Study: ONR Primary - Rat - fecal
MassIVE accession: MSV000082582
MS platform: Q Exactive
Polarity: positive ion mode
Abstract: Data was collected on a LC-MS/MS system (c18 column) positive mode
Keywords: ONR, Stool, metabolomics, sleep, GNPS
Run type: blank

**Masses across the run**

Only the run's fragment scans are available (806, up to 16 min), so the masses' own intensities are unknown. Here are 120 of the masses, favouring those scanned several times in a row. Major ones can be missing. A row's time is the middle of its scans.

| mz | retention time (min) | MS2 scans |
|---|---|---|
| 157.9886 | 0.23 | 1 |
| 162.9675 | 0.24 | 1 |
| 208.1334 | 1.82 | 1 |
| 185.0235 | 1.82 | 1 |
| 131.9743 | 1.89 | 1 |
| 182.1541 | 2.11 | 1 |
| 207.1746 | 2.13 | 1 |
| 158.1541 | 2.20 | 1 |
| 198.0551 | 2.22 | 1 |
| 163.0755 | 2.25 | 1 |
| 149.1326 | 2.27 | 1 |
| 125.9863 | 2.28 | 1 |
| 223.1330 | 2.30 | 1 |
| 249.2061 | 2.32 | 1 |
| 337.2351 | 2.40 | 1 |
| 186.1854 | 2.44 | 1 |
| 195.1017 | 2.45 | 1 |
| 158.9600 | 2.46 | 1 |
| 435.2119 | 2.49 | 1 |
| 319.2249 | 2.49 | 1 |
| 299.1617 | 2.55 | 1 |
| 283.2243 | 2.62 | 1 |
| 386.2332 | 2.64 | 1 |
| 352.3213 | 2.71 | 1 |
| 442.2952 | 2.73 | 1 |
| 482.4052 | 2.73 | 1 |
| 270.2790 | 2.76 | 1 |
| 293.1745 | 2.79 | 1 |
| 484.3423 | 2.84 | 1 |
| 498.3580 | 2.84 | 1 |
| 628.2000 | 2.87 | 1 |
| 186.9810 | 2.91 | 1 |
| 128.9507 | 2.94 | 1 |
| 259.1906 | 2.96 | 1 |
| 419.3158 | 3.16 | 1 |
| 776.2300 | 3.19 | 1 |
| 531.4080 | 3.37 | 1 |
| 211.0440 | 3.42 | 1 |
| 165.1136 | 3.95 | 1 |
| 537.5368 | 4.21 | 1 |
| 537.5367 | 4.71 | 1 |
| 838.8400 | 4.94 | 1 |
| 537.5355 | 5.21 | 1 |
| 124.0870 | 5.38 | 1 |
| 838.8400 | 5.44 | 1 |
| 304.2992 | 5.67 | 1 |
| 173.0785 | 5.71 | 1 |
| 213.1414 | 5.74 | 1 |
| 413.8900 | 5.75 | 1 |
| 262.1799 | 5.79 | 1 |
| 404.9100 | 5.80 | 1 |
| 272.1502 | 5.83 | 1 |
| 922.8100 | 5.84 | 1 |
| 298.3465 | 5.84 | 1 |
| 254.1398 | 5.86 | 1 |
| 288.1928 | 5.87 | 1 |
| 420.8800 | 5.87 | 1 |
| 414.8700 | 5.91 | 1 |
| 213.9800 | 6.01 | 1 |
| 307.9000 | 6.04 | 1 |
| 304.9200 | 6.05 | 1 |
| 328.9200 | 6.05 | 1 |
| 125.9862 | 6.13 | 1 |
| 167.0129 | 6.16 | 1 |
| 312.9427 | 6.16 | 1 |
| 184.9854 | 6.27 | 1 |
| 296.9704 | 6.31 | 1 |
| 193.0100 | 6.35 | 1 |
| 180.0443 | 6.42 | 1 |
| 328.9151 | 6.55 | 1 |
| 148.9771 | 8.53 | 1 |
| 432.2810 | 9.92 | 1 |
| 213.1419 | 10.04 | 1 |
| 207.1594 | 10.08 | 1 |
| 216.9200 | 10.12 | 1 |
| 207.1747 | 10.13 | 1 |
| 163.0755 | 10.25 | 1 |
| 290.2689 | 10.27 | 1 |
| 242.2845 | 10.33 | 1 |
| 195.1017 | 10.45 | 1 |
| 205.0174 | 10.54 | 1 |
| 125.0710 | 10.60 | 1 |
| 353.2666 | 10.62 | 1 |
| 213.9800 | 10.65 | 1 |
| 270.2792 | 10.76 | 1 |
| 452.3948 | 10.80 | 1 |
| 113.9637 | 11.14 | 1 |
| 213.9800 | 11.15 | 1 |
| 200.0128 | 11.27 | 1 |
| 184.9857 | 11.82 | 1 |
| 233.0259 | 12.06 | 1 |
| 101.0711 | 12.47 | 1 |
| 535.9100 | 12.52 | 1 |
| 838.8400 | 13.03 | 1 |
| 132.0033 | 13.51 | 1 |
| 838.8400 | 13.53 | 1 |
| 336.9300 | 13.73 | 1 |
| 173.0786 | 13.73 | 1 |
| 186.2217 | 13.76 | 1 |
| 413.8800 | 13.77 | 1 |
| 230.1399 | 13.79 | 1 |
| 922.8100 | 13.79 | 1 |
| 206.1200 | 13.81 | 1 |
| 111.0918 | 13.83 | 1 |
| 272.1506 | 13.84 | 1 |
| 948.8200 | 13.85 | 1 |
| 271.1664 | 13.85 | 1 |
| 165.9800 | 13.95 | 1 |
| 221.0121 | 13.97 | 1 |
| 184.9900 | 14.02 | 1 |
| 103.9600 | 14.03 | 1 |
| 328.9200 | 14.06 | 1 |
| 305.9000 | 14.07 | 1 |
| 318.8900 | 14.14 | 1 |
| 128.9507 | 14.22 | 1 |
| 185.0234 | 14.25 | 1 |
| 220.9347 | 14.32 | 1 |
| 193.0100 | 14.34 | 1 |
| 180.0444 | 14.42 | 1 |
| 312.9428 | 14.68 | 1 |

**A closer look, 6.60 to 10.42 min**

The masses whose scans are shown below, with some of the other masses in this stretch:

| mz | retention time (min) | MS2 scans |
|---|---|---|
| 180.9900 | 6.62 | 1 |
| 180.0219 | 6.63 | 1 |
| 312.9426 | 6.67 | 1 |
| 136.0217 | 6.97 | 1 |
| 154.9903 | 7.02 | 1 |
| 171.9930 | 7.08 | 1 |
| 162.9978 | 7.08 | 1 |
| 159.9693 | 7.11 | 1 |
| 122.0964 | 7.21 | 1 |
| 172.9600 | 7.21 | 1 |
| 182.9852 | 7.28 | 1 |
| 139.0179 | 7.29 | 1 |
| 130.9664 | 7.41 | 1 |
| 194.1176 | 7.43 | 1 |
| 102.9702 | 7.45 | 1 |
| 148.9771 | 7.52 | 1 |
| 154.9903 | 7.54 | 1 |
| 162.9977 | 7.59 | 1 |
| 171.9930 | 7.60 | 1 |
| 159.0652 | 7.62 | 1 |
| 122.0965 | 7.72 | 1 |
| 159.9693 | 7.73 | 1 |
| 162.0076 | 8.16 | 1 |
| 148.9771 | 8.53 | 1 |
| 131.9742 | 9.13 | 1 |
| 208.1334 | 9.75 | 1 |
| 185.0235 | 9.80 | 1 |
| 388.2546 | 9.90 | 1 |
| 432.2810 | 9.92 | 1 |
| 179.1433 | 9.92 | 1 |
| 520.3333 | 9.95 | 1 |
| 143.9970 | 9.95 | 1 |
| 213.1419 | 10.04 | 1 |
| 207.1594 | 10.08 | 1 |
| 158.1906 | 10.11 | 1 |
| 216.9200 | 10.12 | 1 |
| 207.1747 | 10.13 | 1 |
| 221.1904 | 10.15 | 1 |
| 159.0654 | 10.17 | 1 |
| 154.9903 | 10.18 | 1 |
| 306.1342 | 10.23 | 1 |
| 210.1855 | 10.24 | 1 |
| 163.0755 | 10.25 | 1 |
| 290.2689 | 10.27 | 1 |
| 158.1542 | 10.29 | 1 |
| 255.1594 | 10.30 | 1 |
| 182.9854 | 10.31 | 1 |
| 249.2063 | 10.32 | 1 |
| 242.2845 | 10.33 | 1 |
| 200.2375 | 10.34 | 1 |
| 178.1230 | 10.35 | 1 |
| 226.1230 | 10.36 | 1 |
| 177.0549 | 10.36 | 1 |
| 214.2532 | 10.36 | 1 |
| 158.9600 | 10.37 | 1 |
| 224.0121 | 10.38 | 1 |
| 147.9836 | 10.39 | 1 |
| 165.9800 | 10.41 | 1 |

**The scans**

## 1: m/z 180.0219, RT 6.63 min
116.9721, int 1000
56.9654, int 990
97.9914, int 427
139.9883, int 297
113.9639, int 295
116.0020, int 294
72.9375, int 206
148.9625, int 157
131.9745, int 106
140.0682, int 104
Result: Likely inorganic or metal-containing ion.

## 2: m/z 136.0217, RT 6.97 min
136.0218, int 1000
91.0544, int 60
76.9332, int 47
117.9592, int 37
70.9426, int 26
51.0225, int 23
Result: Likely inorganic or metal-containing ion. A better scan would help confirm this.

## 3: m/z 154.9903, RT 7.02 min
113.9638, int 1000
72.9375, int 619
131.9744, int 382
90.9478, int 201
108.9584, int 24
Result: Likely inorganic or metal-containing ion.

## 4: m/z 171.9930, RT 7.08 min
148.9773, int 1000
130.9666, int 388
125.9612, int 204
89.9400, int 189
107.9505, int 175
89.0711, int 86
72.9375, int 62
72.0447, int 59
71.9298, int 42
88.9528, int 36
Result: Likely inorganic or metal-containing ion.

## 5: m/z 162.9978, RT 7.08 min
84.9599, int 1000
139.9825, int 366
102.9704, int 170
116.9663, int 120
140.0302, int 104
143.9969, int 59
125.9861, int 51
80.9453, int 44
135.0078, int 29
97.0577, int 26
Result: Likely inorganic or metal-containing ion.

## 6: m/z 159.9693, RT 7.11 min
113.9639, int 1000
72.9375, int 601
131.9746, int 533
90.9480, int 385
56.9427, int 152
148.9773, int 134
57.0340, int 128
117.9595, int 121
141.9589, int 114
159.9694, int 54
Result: Likely inorganic or metal-containing ion.

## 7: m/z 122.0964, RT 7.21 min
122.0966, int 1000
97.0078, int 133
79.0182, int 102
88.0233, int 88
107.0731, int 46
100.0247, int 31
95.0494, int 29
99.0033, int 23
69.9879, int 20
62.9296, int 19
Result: Ion formula C8H12N+; adduct and structure open.

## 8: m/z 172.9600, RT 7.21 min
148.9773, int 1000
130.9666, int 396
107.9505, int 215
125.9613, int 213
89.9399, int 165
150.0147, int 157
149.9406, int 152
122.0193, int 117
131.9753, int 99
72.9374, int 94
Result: Likely inorganic or metal-containing ion.

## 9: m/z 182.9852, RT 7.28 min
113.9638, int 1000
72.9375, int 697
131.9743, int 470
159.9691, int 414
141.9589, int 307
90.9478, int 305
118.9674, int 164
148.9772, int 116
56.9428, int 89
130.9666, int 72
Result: Likely inorganic or metal-containing ion.

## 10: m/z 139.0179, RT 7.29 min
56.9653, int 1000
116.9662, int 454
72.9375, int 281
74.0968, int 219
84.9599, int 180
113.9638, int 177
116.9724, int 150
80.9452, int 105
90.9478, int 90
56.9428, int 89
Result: Likely inorganic or metal-containing ion.

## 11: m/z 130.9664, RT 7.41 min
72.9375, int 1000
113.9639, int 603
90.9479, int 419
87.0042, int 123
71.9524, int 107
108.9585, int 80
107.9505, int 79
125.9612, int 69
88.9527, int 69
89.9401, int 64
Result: Likely inorganic or metal-containing ion.

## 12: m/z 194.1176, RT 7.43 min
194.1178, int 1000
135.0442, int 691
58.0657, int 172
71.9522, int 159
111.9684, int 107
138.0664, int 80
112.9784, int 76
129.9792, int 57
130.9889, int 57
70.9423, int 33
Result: [M]+ of C11H16NO2; a weak lead is (4-carboxyphenyl)methyl-trimethylazanium, C[N+](C)(C)Cc1ccc(C(=O)O)cc1 or something close to it.
Chance of each structure for C11H16NO2 [M]+: (4-carboxyphenyl)methyl-trimethylazanium, C[N+](C)(C)Cc1ccc(C(=O)O)cc1 0.30 | (3-carboxyphenyl)methyl-trimethylazanium, C[N+](C)(C)Cc1cccc(C(=O)O)c1 0.03 | none of these 0.67
Peak assignments: 58.0657: C3H8N+ | 135.0442: C8H7O2+ loss of C3H9N | 194.1178: precursor

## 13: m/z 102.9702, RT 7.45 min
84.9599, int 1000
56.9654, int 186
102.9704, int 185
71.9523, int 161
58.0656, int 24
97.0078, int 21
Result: Likely inorganic or metal-containing ion.

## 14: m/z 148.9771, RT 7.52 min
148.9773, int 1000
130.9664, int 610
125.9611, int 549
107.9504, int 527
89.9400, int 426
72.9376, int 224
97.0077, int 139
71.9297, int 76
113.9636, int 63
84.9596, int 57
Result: Likely inorganic or metal-containing ion.

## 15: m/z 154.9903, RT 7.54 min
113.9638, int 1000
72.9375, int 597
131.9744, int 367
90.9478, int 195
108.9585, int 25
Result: Likely inorganic or metal-containing ion.

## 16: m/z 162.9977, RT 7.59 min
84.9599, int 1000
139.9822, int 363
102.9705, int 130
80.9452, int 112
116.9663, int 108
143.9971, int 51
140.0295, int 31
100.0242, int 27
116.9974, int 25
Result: Likely inorganic or metal-containing ion.

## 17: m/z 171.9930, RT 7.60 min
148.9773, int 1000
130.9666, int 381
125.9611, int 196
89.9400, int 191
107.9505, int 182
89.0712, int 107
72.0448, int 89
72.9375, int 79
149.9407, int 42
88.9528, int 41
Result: Likely inorganic or metal-containing ion.

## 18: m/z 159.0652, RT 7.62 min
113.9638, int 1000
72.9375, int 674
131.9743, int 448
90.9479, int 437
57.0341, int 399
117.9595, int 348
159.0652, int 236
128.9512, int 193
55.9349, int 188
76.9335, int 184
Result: Best ion formula, uncertain: C7H11O4+. The call may need more than this one scan. Much of the strong signal is not assigned to this ion.

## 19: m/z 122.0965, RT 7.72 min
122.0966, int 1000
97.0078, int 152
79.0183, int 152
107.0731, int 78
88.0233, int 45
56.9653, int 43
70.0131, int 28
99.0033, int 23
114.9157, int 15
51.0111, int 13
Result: Ion formula C8H12N+; adduct and structure open.

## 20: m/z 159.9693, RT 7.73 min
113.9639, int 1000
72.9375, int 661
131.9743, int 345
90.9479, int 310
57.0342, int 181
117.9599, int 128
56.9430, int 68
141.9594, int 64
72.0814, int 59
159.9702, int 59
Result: Likely inorganic or metal-containing ion.

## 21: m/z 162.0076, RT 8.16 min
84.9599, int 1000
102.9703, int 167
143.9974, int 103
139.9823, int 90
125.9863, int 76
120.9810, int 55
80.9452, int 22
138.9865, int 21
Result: Likely metal adduct ion.

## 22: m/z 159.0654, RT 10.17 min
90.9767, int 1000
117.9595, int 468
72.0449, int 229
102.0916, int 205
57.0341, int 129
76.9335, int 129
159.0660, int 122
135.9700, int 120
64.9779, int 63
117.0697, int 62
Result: Best ion formula, uncertain: C7H11O4+. Much of the strong signal is not assigned to this ion.

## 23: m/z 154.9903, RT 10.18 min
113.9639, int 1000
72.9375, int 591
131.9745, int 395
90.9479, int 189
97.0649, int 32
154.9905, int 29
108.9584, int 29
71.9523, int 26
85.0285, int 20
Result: Likely inorganic or metal-containing ion.

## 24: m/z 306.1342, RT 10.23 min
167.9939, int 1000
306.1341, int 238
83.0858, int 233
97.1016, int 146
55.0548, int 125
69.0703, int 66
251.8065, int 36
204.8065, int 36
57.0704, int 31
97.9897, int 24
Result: Best ion formula, uncertain: C17H24NS2+.
Peak assignments: 55.0548: C4H7+ | 69.0703: C5H9+ | 83.0858: C6H11+ | 97.1016: C7H13+ | 167.9939: C7H6NS2+ | 306.1341: precursor

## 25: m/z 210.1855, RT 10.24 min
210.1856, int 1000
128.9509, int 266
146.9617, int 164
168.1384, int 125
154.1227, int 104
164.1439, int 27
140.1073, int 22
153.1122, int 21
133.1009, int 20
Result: Best ion formula, uncertain: C13H24NO+. A better scan would help confirm this.

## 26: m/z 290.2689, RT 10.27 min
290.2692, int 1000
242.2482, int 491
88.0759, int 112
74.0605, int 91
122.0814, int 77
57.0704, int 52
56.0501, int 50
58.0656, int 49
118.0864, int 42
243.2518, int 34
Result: [M+H]+ of C16H35NO3; a weak lead is N,N-bis(2-hydroxyethyl)dodecan-1-amine oxide, CCCCCCCCCCCC[N+]([O-])(CCO)CCO or something close to it.
Chance of each structure for C16H35NO3 [M+H]+: N,N-bis(2-hydroxyethyl)dodecan-1-amine oxide, CCCCCCCCCCCC[N+]([O-])(CCO)CCO 0.34 | none of these 0.66
Peak assignments: 56.0501: C3H6N+ | 57.0704: C4H9+ | 58.0656: C3H8N+ | 74.0605: C3H8NO+ | 88.0759: C4H10NO+ | 118.0864: C5H12NO2+ | 122.0814: C4H12NO3+ | 242.2482: C15H32NO+ loss of CH4O2 | 290.2692: precursor

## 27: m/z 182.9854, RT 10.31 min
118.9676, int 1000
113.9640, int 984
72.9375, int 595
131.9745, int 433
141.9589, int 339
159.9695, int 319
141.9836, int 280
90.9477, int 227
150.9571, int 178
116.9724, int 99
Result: Likely inorganic or metal-containing ion.

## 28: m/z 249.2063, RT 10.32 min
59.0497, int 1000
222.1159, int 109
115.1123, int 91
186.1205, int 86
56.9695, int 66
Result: Likely formula C13H28O4 ([M+H]+, ion C13H29O4+). Class: Organooxygen compounds. A better scan would help confirm this.
Chance of each structure for C13H28O4 [M+H]+: Tri(propylene glycol) butyl ether, CCCCOCC(C)OCC(C)OCC(C)O 0.10 | 2-[2-(2-butoxypropoxy)propoxy]propan-1-ol, CCCCOC(C)COC(C)COC(C)CO 0.03 | 3-[3-(3-butoxypropoxy)propoxy]propan-1-ol, CCCCOCCCOCCCOCCCO 0.03 | none of these 0.84
Peak assignments: 59.0497: C3H7O+ | 115.1123: C7H15O+

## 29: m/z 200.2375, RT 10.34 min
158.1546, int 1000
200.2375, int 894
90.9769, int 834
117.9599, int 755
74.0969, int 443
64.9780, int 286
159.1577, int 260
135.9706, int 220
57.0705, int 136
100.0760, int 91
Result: Ion formula C13H30N+; adduct and structure open. Much of the strong signal is not assigned to this ion.

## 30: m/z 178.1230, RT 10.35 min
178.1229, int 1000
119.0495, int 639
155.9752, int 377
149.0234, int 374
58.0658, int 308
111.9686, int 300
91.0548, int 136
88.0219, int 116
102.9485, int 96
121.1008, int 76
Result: Ion formula C11H16NO+; adduct and structure open.

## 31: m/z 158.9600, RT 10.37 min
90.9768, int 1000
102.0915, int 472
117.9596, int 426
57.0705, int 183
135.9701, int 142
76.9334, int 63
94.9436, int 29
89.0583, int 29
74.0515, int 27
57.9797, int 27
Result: Likely inorganic or metal-containing ion.

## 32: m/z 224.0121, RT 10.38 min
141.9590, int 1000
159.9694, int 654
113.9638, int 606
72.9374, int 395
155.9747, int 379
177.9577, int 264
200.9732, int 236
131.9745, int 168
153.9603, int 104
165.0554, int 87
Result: Likely inorganic or metal-containing ion.

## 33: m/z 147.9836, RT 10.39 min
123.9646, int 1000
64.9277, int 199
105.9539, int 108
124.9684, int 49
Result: Likely inorganic or metal-containing ion.

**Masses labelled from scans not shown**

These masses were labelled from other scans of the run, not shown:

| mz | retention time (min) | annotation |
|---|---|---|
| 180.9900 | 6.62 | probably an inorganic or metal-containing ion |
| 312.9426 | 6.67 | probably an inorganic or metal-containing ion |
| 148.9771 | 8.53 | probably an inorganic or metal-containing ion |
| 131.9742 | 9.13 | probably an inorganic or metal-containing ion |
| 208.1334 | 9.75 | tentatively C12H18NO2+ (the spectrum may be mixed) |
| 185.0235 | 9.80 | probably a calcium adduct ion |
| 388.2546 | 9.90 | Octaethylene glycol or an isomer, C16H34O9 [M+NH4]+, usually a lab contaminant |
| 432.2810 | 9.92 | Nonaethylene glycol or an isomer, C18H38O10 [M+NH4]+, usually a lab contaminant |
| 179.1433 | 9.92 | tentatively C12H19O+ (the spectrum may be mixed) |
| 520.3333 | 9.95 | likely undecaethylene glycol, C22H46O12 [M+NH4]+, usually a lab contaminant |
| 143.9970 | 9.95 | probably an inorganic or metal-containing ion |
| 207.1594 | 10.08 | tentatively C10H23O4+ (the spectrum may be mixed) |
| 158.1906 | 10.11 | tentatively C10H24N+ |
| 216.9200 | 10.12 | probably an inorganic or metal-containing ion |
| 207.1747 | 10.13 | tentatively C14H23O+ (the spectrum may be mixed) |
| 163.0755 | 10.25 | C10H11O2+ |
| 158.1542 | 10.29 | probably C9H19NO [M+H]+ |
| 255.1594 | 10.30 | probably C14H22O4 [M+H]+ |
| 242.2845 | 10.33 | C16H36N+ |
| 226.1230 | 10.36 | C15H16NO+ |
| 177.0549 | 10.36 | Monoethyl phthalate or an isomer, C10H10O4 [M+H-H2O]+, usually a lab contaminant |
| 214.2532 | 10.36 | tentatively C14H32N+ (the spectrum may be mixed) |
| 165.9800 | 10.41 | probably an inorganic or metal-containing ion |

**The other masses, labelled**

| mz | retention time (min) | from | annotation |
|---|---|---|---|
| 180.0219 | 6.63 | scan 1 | probably an inorganic or metal-containing ion |
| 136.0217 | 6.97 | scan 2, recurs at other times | probably an inorganic or metal-containing ion (perhaps background, or a peak's tail) |
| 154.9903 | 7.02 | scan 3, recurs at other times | probably an inorganic or metal-containing ion (perhaps background, or a peak's tail) |
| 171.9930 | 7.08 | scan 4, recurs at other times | probably an inorganic or metal-containing ion (perhaps background, or a peak's tail) |
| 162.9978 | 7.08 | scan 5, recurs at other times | probably an inorganic or metal-containing ion (perhaps background, or a peak's tail) |
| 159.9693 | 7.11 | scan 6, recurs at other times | probably an inorganic or metal-containing ion (perhaps background, or a peak's tail) |
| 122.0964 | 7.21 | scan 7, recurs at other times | probably C8H12N+ (perhaps background, or a peak's tail) |
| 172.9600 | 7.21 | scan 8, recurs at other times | probably an inorganic or metal-containing ion (perhaps background, or a peak's tail) |
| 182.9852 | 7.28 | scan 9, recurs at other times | probably an inorganic or metal-containing ion (perhaps background, or a peak's tail) |
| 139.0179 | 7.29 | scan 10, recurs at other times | probably an inorganic or metal-containing ion (perhaps background, or a peak's tail) |
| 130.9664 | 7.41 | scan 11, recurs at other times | probably an inorganic or metal-containing ion (perhaps background, or a peak's tail) |
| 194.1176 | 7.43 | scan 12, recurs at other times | tentatively (4-carboxyphenyl)methyl-trimethylazanium or an isomer, C11H16NO2 [M]+, usually a lab contaminant (perhaps background, or a peak's tail) |
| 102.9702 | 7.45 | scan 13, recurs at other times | probably an inorganic or metal-containing ion (perhaps background, or a peak's tail) |
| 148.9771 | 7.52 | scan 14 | probably an inorganic or metal-containing ion |
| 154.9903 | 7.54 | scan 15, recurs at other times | probably an inorganic or metal-containing ion (perhaps background, or a peak's tail) |
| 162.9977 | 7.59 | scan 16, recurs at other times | probably an inorganic or metal-containing ion (perhaps background, or a peak's tail) |
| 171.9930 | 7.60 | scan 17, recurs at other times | probably an inorganic or metal-containing ion (perhaps background, or a peak's tail) |
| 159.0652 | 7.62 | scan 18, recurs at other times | tentatively C7H11O4+ (the spectrum may be mixed) (perhaps background, or a peak's tail) |
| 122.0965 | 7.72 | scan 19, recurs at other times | probably C8H12N+ (perhaps background, or a peak's tail) |
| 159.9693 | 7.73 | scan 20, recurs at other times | probably an inorganic or metal-containing ion (perhaps background, or a peak's tail) |
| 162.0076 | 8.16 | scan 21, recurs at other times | probably a metal adduct ion (perhaps background, or a peak's tail) |
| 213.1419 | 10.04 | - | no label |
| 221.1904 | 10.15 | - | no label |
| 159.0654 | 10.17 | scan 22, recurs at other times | tentatively C7H11O4+ (the spectrum may be mixed) (perhaps background, or a peak's tail) |
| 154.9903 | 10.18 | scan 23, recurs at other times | probably an inorganic or metal-containing ion (perhaps background, or a peak's tail) |
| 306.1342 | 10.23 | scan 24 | tentatively C17H24NS2+ |
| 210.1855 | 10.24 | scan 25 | tentatively C13H24NO+ |
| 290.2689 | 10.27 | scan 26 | tentatively N,N-bis(2-hydroxyethyl)dodecan-1-amine oxide or an isomer, C16H35NO3 [M+H]+, usually a lab contaminant |
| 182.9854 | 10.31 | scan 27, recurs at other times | probably an inorganic or metal-containing ion (perhaps background, or a peak's tail) |
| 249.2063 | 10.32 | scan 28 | probably C13H28O4 [M+H]+ |
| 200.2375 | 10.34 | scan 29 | probably C13H30N+ (the spectrum may be mixed) |
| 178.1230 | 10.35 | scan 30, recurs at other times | probably C11H16NO+ (perhaps background, or a peak's tail) |
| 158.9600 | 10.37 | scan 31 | probably an inorganic or metal-containing ion |
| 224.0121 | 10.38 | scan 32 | probably an inorganic or metal-containing ion |
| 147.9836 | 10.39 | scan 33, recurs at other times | probably an inorganic or metal-containing ion (perhaps background, or a peak's tail) |